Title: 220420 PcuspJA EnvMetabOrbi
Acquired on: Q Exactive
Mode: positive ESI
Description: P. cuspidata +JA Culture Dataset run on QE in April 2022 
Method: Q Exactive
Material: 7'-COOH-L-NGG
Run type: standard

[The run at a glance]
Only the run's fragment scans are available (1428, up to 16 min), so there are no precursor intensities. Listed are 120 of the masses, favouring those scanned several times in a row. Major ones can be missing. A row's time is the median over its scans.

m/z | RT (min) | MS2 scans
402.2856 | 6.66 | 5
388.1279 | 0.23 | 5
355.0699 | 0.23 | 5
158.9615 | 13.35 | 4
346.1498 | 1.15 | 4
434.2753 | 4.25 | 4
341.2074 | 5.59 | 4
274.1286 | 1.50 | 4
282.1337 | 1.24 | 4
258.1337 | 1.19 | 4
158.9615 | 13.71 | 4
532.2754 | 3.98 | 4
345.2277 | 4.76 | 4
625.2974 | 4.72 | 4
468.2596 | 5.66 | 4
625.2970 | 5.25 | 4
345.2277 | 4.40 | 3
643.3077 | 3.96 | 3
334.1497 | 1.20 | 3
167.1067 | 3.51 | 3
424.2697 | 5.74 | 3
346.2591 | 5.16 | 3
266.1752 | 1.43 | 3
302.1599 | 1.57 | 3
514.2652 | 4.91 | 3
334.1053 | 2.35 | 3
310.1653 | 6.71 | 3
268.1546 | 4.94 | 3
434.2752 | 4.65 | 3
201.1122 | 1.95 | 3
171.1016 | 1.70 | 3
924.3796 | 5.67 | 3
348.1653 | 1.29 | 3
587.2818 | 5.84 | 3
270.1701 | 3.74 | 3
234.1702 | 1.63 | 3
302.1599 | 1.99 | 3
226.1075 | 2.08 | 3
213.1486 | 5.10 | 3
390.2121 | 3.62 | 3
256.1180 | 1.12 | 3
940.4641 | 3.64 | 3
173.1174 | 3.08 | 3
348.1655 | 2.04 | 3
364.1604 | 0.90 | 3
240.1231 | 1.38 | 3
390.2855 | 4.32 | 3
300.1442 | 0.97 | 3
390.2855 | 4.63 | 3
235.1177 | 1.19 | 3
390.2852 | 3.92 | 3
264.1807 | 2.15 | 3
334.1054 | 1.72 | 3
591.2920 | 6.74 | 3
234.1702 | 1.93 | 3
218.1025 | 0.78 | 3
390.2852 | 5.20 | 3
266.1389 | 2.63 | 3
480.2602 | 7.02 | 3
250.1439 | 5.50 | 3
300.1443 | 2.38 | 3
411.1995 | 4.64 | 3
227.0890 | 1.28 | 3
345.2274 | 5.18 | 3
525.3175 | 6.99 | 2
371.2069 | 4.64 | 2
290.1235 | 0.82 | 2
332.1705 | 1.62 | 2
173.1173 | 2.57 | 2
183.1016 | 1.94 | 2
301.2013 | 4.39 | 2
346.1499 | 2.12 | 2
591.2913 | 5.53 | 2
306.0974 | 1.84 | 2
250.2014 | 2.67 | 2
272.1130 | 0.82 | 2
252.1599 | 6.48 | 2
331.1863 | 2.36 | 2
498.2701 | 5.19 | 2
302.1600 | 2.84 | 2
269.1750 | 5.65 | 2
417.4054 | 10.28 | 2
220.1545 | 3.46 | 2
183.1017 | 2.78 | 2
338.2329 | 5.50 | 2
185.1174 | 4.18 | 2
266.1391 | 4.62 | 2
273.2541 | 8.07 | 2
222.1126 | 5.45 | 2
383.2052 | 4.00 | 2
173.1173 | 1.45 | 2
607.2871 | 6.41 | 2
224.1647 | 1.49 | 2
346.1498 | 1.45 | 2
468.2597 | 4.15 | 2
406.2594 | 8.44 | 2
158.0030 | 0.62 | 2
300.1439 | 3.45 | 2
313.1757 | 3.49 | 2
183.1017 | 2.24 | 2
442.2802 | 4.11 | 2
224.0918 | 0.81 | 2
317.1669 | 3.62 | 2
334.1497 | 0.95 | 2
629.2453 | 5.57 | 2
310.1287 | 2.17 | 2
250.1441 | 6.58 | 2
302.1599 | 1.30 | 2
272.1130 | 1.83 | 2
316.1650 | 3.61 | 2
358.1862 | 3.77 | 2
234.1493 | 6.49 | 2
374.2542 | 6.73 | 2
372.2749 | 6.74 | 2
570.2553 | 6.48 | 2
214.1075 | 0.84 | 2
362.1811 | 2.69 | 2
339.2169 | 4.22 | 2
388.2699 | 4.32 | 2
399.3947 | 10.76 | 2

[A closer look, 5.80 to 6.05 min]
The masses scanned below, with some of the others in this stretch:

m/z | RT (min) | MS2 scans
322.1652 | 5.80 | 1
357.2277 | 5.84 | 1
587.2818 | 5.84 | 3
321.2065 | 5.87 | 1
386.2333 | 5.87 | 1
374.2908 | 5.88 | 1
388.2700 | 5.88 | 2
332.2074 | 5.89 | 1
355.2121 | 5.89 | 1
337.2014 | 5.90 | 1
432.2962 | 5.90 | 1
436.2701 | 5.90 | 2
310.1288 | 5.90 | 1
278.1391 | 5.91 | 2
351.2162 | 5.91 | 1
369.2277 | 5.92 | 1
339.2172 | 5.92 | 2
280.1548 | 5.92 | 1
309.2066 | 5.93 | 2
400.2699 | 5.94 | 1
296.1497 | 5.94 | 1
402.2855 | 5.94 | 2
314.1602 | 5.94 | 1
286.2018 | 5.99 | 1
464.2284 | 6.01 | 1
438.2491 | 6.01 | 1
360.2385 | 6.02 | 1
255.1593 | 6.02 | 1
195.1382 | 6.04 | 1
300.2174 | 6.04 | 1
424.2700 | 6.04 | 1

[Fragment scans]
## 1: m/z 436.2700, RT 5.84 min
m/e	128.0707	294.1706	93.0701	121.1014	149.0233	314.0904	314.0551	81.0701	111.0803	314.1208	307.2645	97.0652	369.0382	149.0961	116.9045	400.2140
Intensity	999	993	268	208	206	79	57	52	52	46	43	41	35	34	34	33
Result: Formula candidates: C24H38NO6+ 0.81. If C24H38NO6+: assigned ions: 307.2645 C20H35O2+, 294.1706 C16H24NO4+, 149.0233 C8H5O3+, 111.0803 C7H11O+, 97.0652 C6H9O+, 93.0701 C7H9+, 81.0701 C6H9+.

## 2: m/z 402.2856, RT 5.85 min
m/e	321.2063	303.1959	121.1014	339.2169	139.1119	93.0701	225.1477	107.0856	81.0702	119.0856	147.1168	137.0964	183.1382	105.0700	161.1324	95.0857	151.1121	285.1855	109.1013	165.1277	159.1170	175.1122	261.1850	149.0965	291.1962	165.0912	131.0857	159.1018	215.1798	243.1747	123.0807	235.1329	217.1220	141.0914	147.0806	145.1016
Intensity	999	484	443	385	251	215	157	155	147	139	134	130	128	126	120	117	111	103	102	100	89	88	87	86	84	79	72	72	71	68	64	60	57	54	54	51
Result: Ion C21H40NO6+, likely [M+NH4]+ of C21H36O6; structure open.
Assigned peaks: 339.2169: C19H31O5+; 321.2063: C19H29O4+; 303.1959: C19H27O3+; 291.1962: C18H27O3+; 285.1855: C19H25O2+; 217.1220: C14H17O2+; 215.1798: C16H23+; 183.1382: C11H19O2+; 175.1122: C12H15O+; 165.1277: C11H17O+; 165.0912: C10H13O2+; 161.1324: C12H17+; 159.1170: C12H15+; 159.1018: C8H15O3+; 151.1121: C10H15O+; 149.0965: C10H13O+; 147.1168: C11H15+; 147.0806: C10H11O+; 145.1016: C11H13+; 141.0914: C8H13O2+; 139.1119: C9H15O+; 131.0857: C10H11+; 123.0807: C8H11O+; 119.0856: C9H11+; 109.1013: C8H13+; 107.0856: C8H11+; 105.0700: C8H9+; 95.0857: C7H11+; 93.0701: C7H9+; 81.0702: C6H9+

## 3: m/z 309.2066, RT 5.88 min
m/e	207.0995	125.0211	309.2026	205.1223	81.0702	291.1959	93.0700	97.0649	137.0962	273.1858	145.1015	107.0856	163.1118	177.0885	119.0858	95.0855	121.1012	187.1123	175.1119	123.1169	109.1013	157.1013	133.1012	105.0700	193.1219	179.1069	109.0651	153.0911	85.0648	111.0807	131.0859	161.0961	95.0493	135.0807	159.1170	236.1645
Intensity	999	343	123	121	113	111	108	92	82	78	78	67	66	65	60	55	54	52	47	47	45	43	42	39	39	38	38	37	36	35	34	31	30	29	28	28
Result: Ion formula C18H29O4+; adduct and structure open. This scan alone may not settle the call.

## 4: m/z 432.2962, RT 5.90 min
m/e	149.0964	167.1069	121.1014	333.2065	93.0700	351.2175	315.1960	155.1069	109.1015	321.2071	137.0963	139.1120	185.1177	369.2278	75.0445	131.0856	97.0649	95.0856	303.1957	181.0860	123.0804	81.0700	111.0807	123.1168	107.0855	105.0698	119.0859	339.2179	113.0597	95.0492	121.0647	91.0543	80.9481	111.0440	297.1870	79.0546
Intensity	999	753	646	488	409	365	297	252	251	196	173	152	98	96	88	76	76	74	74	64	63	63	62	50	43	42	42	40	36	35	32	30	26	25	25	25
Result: Tentative composition C22H42NO7+.
Assigned peaks: 369.2278: C20H33O6+; 351.2175: C20H31O5+; 339.2179: C19H31O5+; 333.2065: C20H29O4+; 321.2071: C19H29O4+; 315.1960: C20H27O3+; 303.1957: C19H27O3+; 185.1177: C10H17O3+; 181.0860: C10H13O3+; 167.1069: C10H15O2+; 155.1069: C9H15O2+; 149.0964: C10H13O+; 139.1120: C9H15O+; 131.0856: C10H11+; 123.1168: C9H15+; 123.0804: C8H11O+; 119.0859: C9H11+; 111.0807: C7H11O+; 109.1015: C8H13+; 107.0855: C8H11+; 105.0698: C8H9+; 97.0649: C6H9O+; 95.0856: C7H11+; 93.0700: C7H9+; 81.0700: C6H9+; 75.0445: C3H7O2+

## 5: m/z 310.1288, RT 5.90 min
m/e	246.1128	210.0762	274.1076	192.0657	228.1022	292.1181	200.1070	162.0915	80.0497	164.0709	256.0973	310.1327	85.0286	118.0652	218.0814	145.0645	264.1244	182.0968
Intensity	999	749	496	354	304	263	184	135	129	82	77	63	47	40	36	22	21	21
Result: Ion C15H20NO6+, likely [M+H]+ of C15H19NO6; structure open.
Assigned peaks: 310.1327: C15H20NO6+ (precursor); 292.1181: C15H18NO5+ loss of H2O; 274.1076: C15H16NO4+ loss of 2 H2O; 256.0973: C15H14NO3+ loss of 3 H2O; 246.1128: C14H16NO3+ loss of CH2O2 + H2O; 228.1022: C14H14NO2+; 210.0762: C10H12NO4+ loss of C5H8O2; 200.1070: C13H14NO+ loss of C2H6O5; 192.0657: C10H10NO3+ loss of C5H10O3; 164.0709: C9H10NO2+ loss of C6H10O4; 162.0915: C10H12NO+ loss of C5H8O5; 118.0652: C8H8N+ loss of C7H12O6; 85.0286: C4H5O2+; 80.0497: C5H6N+

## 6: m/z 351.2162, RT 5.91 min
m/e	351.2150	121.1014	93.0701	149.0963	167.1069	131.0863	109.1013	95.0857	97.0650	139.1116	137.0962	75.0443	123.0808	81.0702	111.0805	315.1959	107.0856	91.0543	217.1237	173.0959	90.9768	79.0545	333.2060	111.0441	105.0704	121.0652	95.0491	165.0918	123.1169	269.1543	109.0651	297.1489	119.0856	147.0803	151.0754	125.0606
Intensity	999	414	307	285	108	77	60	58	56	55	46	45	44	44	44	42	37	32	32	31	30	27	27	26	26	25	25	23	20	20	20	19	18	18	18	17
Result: Tentative composition C20H31O5+.
Assigned peaks: 351.2150: C20H31O5+ (precursor); 333.2060: C20H29O4+ loss of H2O; 315.1959: C20H27O3+ loss of 2 H2O; 269.1543: C18H21O2+; 173.0959: C12H13O+ loss of C8H18O4; 167.1069: C10H15O2+ loss of C10H16O3; 165.0918: C10H13O2+ loss of C10H18O3; 151.0754: C9H11O2+; 149.0963: C10H13O+; 147.0803: C10H11O+; 139.1116: C9H15O+; 131.0863: C10H11+; 125.0606: C7H9O2+; 123.1169: C9H15+; 123.0808: C8H11O+; 121.0652: C8H9O+; 119.0856: C9H11+; 111.0805: C7H11O+; 111.0441: C6H7O2+; 109.1013: C8H13+; 109.0651: C7H9O+; 107.0856: C8H11+; 105.0704: C8H9+; 97.0650: C6H9O+; 95.0857: C7H11+; 95.0491: C6H7O+; 93.0701: C7H9+; 91.0543: C7H7+; 81.0702: C6H9+; 79.0545: C6H7+; 75.0443: C3H7O2+

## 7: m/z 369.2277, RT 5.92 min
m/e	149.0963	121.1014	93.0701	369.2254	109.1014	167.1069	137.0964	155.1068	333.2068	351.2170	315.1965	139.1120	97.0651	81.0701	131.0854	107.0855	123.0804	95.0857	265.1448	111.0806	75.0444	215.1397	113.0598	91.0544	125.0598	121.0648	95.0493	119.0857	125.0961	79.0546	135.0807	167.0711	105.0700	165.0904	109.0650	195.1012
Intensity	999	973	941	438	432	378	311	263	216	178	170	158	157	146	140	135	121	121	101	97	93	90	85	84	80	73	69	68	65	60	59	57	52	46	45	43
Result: Ion formula C20H33O6+; adduct and structure open.
Assigned peaks: 369.2254: C20H33O6+ (precursor); 351.2170: C20H31O5+ loss of H2O; 333.2068: C20H29O4+ loss of 2 H2O; 315.1965: C20H27O3+ loss of 3 H2O; 265.1448: C15H21O4+ loss of C5H12O2; 195.1012: C11H15O3+ loss of C9H18O3; 167.1069: C10H15O2+; 167.0711: C9H11O3+; 165.0904: C10H13O2+; 155.1068: C9H15O2+; 149.0963: C10H13O+; 139.1120: C9H15O+; 135.0807: C9H11O+; 131.0854: C10H11+; 125.0961: C8H13O+; 125.0598: C7H9O2+; 123.0804: C8H11O+; 121.0648: C8H9O+; 119.0857: C9H11+; 113.0598: C6H9O2+; 111.0806: C7H11O+; 109.1014: C8H13+; 109.0650: C7H9O+; 107.0855: C8H11+; 105.0700: C8H9+; 97.0651: C6H9O+; 95.0857: C7H11+; 95.0493: C6H7O+; 93.0701: C7H9+; 91.0544: C7H7+; 81.0701: C6H9+; 79.0546: C6H7+; 75.0444: C3H7O2+

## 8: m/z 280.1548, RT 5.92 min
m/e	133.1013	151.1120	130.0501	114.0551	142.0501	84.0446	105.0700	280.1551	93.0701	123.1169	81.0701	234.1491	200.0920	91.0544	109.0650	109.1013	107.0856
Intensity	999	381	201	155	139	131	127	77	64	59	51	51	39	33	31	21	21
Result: Ion formula C15H22NO4+; adduct and structure open.
Assigned peaks: 280.1551: C15H22NO4+ (precursor); 234.1491: C14H20NO2+ loss of CH2O2; 151.1120: C10H15O+ loss of C5H7NO3; 142.0501: C6H8NO3+ loss of C9H14O; 133.1013: C10H13+ loss of C5H9NO4; 130.0501: C5H8NO3+ loss of C10H14O; 123.1169: C9H15+ loss of C6H7NO4; 114.0551: C5H8NO2+ loss of C10H14O2; 105.0700: C8H9+ loss of C7H13NO4; 93.0701: C7H9+ loss of C8H13NO4; 84.0446: C4H6NO+ loss of C11H16O3; 81.0701: C6H9+ loss of C9H13NO4

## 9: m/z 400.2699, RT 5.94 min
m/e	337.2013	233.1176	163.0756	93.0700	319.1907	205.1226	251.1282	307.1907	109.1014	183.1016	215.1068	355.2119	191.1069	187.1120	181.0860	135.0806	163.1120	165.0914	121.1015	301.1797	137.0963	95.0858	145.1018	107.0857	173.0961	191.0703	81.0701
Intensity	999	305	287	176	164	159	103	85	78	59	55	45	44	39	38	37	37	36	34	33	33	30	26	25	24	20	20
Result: Tentative composition C21H38NO6+.
Assigned peaks: 355.2119: C19H31O6+ loss of C2H7N; 337.2013: C19H29O5+; 319.1907: C19H27O4+; 307.1907: C18H27O4+; 215.1068: C14H15O2+; 205.1226: C13H17O2+; 191.1069: C12H15O2+; 183.1016: C10H15O3+; 163.0756: C10H11O2+; 109.1014: C8H13+; 93.0700: C7H9+

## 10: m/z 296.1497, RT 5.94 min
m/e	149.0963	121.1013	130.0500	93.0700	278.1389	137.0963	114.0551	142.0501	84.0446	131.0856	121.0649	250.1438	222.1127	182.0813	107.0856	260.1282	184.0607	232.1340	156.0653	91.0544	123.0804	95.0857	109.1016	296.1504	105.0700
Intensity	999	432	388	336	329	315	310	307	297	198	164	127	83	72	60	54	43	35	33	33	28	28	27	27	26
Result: Ion formula C15H22NO5+; adduct and structure open.
Assigned peaks: 296.1504: C15H22NO5+ (precursor); 278.1389: C15H20NO4+ loss of H2O; 260.1282: C15H18NO3+ loss of 2 H2O; 250.1438: C14H20NO3+ loss of CH2O2; 222.1127: C12H16NO3+ loss of C3H6O2; 184.0607: C8H10NO4+ loss of C7H12O; 182.0813: C9H12NO3+ loss of C6H10O2; 149.0963: C10H13O+ loss of C5H9NO4; 142.0501: C6H8NO3+ loss of C9H14O2; 131.0856: C10H11+ loss of C5H11NO5; 130.0500: C5H8NO3+ loss of C10H14O2; 121.0649: C8H9O+ loss of C7H13NO4; 114.0551: C5H8NO2+ loss of C10H14O3; 107.0856: C8H11+ loss of C7H11NO5; 93.0700: C7H9+; 84.0446: C4H6NO+

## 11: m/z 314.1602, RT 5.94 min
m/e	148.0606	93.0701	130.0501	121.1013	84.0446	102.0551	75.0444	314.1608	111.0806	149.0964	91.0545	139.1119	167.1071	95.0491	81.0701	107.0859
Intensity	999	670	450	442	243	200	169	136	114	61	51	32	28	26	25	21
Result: Level 2: C15H23NO6 | [M+H]+ | C(=O)(O)CCC(NCC=C(C)CCC=C(C)C(=O)O)C(=O)O.
Assigned peaks: 314.1608: C15H24NO6+ (precursor); 167.1071: C10H15O2+ (piece *CC=C(C)CCC=C(C)C(=O)O); 149.0964: C10H13O+ loss of C5H11NO5; 148.0606: C5H10NO4+ (piece *NC(CCC(=O)O)C(=O)O); 139.1119: C9H15O+ loss of C6H9NO5; 130.0501: C5H8NO3+ loss of C10H16O3; 111.0806: C7H11O+; 107.0859: C8H11+; 102.0551: C4H8NO2+; 95.0491: C6H7O+; 93.0701: C7H9+; 91.0545: C7H7+; 84.0446: C4H6NO+; 81.0701: C6H9+; 75.0444: C3H7O2+

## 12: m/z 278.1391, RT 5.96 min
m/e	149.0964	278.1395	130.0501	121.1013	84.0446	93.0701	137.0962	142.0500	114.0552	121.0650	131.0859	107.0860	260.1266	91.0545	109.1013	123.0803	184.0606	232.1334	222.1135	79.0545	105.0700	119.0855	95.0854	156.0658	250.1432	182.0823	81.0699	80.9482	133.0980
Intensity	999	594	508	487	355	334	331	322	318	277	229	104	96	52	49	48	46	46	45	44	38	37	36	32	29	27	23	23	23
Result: Ion formula C15H20NO4+; adduct and structure open.
Assigned peaks: 278.1395: C15H20NO4+ (precursor); 232.1334: C14H18NO2+ loss of CH2O2; 222.1135: C12H16NO3+ loss of C3H4O; 184.0606: C8H10NO4+ loss of C7H10; 149.0964: C10H13O+ loss of C5H7NO3; 142.0500: C6H8NO3+ loss of C9H12O; 131.0859: C10H11+ loss of C5H9NO4; 130.0501: C5H8NO3+ loss of C10H12O; 123.0803: C8H11O+ loss of C7H9NO3; 121.0650: C8H9O+ loss of C7H11NO3; 114.0552: C5H8NO2+ loss of C10H12O2; 109.1013: C8H13+ loss of C7H7NO4; 107.0860: C8H11+ loss of C7H9NO4; 93.0701: C7H9+ loss of C8H11NO4; 91.0545: C7H7+ loss of C8H13NO4; 84.0446: C4H6NO+ loss of C11H14O3; 79.0545: C6H7+ loss of C9H13NO4

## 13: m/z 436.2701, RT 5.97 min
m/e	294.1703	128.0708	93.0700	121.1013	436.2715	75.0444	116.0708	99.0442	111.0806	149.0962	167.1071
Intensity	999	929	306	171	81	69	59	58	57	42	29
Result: Formula candidates: C24H38NO6+ 0.85. If C24H38NO6+: assigned ions: 294.1703 C16H24NO4+, 149.0962 C10H13O+, 111.0806 C7H11O+, 99.0442 C5H7O2+, 93.0700 C7H9+, 75.0444 C3H7O2+.

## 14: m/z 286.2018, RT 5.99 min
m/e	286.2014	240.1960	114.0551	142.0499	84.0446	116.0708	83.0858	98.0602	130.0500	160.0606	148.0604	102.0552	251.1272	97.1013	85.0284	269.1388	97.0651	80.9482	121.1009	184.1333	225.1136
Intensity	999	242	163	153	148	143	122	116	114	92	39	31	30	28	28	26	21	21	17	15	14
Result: Ion formula C15H28NO4+; adduct and structure open.
Assigned peaks: 286.2014: C15H28NO4+ (precursor); 240.1960: C14H26NO2+ loss of CH2O2; 184.1333: C10H18NO2+ loss of C5H10O2; 160.0606: C6H10NO4+ loss of C9H18; 148.0604: C5H10NO4+ loss of C10H18; 142.0499: C6H8NO3+ loss of C9H20O; 130.0500: C5H8NO3+ loss of C10H20O; 116.0708: C5H10NO2+ loss of C10H18O2; 114.0551: C5H8NO2+ loss of C10H20O2; 102.0552: C4H8NO2+ loss of C11H20O2; 98.0602: C5H8NO+ loss of C10H20O3; 97.1013: C7H13+ loss of C8H15NO4; 97.0651: C6H9O+ loss of C9H19NO3; 85.0284: C4H5O2+; 84.0446: C4H6NO+; 83.0858: C6H11+

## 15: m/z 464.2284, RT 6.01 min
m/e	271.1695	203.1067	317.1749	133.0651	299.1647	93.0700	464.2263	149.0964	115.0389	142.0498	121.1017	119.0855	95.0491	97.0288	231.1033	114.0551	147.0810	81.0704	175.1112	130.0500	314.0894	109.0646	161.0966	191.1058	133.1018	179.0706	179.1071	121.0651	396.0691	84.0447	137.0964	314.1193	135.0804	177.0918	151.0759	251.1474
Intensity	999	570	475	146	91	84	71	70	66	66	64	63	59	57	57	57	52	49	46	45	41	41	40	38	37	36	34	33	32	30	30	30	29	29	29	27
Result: [M+NH4]+ of C24H30O8; a weak lead is Estrone-3-(beta-D-glucuronide), CC12CCC3c4ccc(OC5OC(C(=O)O)C(O)C(O)C5O)cc4CCC3C1CCC2=O or something close to it.
Assigned peaks: 464.2263: C24H34NO8+ (precursor); 317.1749: C19H25O4+ loss of C5H9NO4; 299.1647: C19H23O3+ loss of C5H11NO5; 271.1695: C18H23O2+ loss of C6H11NO6; 203.1067: C13H15O2+; 175.1112: C12H15O+; 161.0966: C11H13O+; 149.0964: C10H13O+; 147.0810: C10H11O+; 133.0651: C9H9O+; 119.0855: C9H11+; 115.0389: C5H7O3+; 109.0646: C7H9O+; 97.0288: C5H5O2+; 95.0491: C6H7O+; 93.0700: C7H9+; 81.0704: C6H9+

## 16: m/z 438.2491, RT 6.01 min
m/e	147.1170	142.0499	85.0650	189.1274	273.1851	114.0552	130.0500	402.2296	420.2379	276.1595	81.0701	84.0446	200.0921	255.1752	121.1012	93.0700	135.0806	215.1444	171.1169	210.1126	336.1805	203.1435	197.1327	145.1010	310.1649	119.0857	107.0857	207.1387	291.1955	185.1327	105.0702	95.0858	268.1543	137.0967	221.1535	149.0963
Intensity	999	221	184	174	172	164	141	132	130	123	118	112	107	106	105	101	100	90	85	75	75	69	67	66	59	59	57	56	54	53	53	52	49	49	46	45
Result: Tentative composition C23H36NO7+.
Assigned peaks: 420.2379: C23H34NO6+ loss of H2O; 336.1805: C18H26NO5+ loss of C5H10O2; 310.1649: C16H24NO5+ loss of C7H12O2; 291.1955: C18H27O3+ loss of C5H9NO4; 276.1595: C16H22NO3+ loss of C7H14O4; 273.1851: C18H25O2+ loss of C5H11NO5; 268.1543: C14H22NO4+ loss of C9H14O3; 255.1752: C18H23O+ loss of C5H13NO6; 221.1535: C14H21O2+; 210.1126: C11H16NO3+; 207.1387: C13H19O2+; 203.1435: C14H19O+; 200.0921: C9H14NO4+; 197.1327: C15H17+; 189.1274: C13H17O+; 185.1327: C14H17+; 171.1169: C13H15+; 149.0963: C10H13O+; 147.1170: C11H15+; 145.1010: C11H13+; 142.0499: C6H8NO3+; 135.0806: C9H11O+; 130.0500: C5H8NO3+; 119.0857: C9H11+; 114.0552: C5H8NO2+; 107.0857: C8H11+; 105.0702: C8H9+; 95.0858: C7H11+; 93.0700: C7H9+; 85.0650: C5H9O+; 84.0446: C4H6NO+; 81.0701: C6H9+

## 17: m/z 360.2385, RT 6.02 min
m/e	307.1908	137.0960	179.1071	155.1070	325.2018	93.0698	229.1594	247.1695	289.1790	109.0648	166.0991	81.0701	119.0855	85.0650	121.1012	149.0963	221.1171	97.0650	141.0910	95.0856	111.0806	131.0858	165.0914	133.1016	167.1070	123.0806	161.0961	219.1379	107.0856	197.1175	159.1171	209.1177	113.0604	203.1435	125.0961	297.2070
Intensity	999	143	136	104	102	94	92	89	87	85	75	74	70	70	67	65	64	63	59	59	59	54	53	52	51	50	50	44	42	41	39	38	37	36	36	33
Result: Tentative composition C18H34NO6+.
Assigned peaks: 325.2018: C18H29O5+ loss of H2O + NH3; 307.1908: C18H27O4+ loss of 2 H2O + NH3; 247.1695: C16H23O2+; 229.1594: C16H21O+; 197.1175: C11H17O3+ loss of C7H17NO3; 179.1071: C11H15O2+; 167.1070: C10H15O2+ loss of C8H19NO4; 165.0914: C10H13O2+; 161.0961: C11H13O+; 155.1070: C9H15O2+; 149.0963: C10H13O+; 141.0910: C8H13O2+; 133.1016: C10H13+; 131.0858: C10H11+; 123.0806: C8H11O+; 119.0855: C9H11+; 111.0806: C7H11O+; 109.0648: C7H9O+; 107.0856: C8H11+; 97.0650: C6H9O+; 95.0856: C7H11+; 93.0698: C7H9+; 85.0650: C5H9O+; 81.0701: C6H9+

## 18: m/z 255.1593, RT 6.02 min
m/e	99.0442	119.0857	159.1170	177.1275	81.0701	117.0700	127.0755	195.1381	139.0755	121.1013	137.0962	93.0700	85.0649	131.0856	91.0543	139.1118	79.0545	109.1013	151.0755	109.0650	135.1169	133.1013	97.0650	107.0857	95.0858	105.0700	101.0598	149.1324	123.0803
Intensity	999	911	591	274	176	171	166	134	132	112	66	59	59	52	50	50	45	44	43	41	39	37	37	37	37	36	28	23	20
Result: Ion formula C14H23O4+; adduct and structure open.
Assigned peaks: 195.1381: C12H19O2+ loss of C2H4O2; 177.1275: C12H17O+ loss of C2H6O3; 159.1170: C12H15+; 151.0755: C9H11O2+ loss of C5H12O2; 139.1118: C9H15O+ loss of C5H8O3; 139.0755: C8H11O2+ loss of C6H12O2; 131.0856: C10H11+; 127.0755: C7H11O2+ loss of C7H12O2; 119.0857: C9H11+ loss of C5H12O4; 117.0700: C9H9+; 109.1013: C8H13+ loss of C6H10O4; 109.0650: C7H9O+ loss of C7H14O3; 99.0442: C5H7O2+ loss of C9H16O2; 93.0700: C7H9+ loss of C7H14O4; 91.0543: C7H7+ loss of C7H16O4; 85.0649: C5H9O+ loss of C9H14O3; 81.0701: C6H9+ loss of C8H14O4; 79.0545: C6H7+ loss of C8H16O4

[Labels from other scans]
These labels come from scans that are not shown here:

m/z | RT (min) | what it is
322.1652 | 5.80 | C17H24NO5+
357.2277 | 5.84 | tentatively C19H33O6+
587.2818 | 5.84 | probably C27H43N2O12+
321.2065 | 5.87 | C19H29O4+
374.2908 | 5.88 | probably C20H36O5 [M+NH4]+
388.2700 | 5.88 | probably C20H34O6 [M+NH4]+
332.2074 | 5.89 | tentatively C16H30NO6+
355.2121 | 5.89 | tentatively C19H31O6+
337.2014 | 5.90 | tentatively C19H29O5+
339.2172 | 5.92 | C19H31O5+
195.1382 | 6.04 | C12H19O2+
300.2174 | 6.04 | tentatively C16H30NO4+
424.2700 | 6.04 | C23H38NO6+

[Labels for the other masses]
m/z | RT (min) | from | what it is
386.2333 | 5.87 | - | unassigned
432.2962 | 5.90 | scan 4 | tentatively C22H42NO7+
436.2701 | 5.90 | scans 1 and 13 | unassigned
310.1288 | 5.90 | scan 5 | probably C15H19NO6 [M+H]+
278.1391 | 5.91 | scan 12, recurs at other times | C15H20NO4+ (perhaps background, or a peak's tail)
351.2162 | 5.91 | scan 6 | tentatively C20H31O5+
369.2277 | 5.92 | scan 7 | C20H33O6+
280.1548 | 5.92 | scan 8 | C15H22NO4+
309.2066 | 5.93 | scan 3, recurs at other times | probably C18H29O4+ (perhaps background, or a peak's tail)
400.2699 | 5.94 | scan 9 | tentatively C21H38NO6+
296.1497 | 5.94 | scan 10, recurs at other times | C15H22NO5+ (perhaps background, or a peak's tail)
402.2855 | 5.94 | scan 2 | probably C21H36O6 [M+NH4]+
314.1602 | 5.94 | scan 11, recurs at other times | putatively CC(=CCNC(CCC(=O)O)C(=O)O)CCC=C(C)C(=O)O, C15H23NO6 [M+H]+ (perhaps background, or a peak's tail)
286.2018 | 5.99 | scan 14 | C15H28NO4+
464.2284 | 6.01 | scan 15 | tentatively Estrone-3-(beta-D-glucuronide) or an isomer, C24H30O8 [M+NH4]+
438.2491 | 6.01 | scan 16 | tentatively C23H36NO7+
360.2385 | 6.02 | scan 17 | tentatively C18H34NO6+
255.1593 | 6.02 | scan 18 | C14H23O4+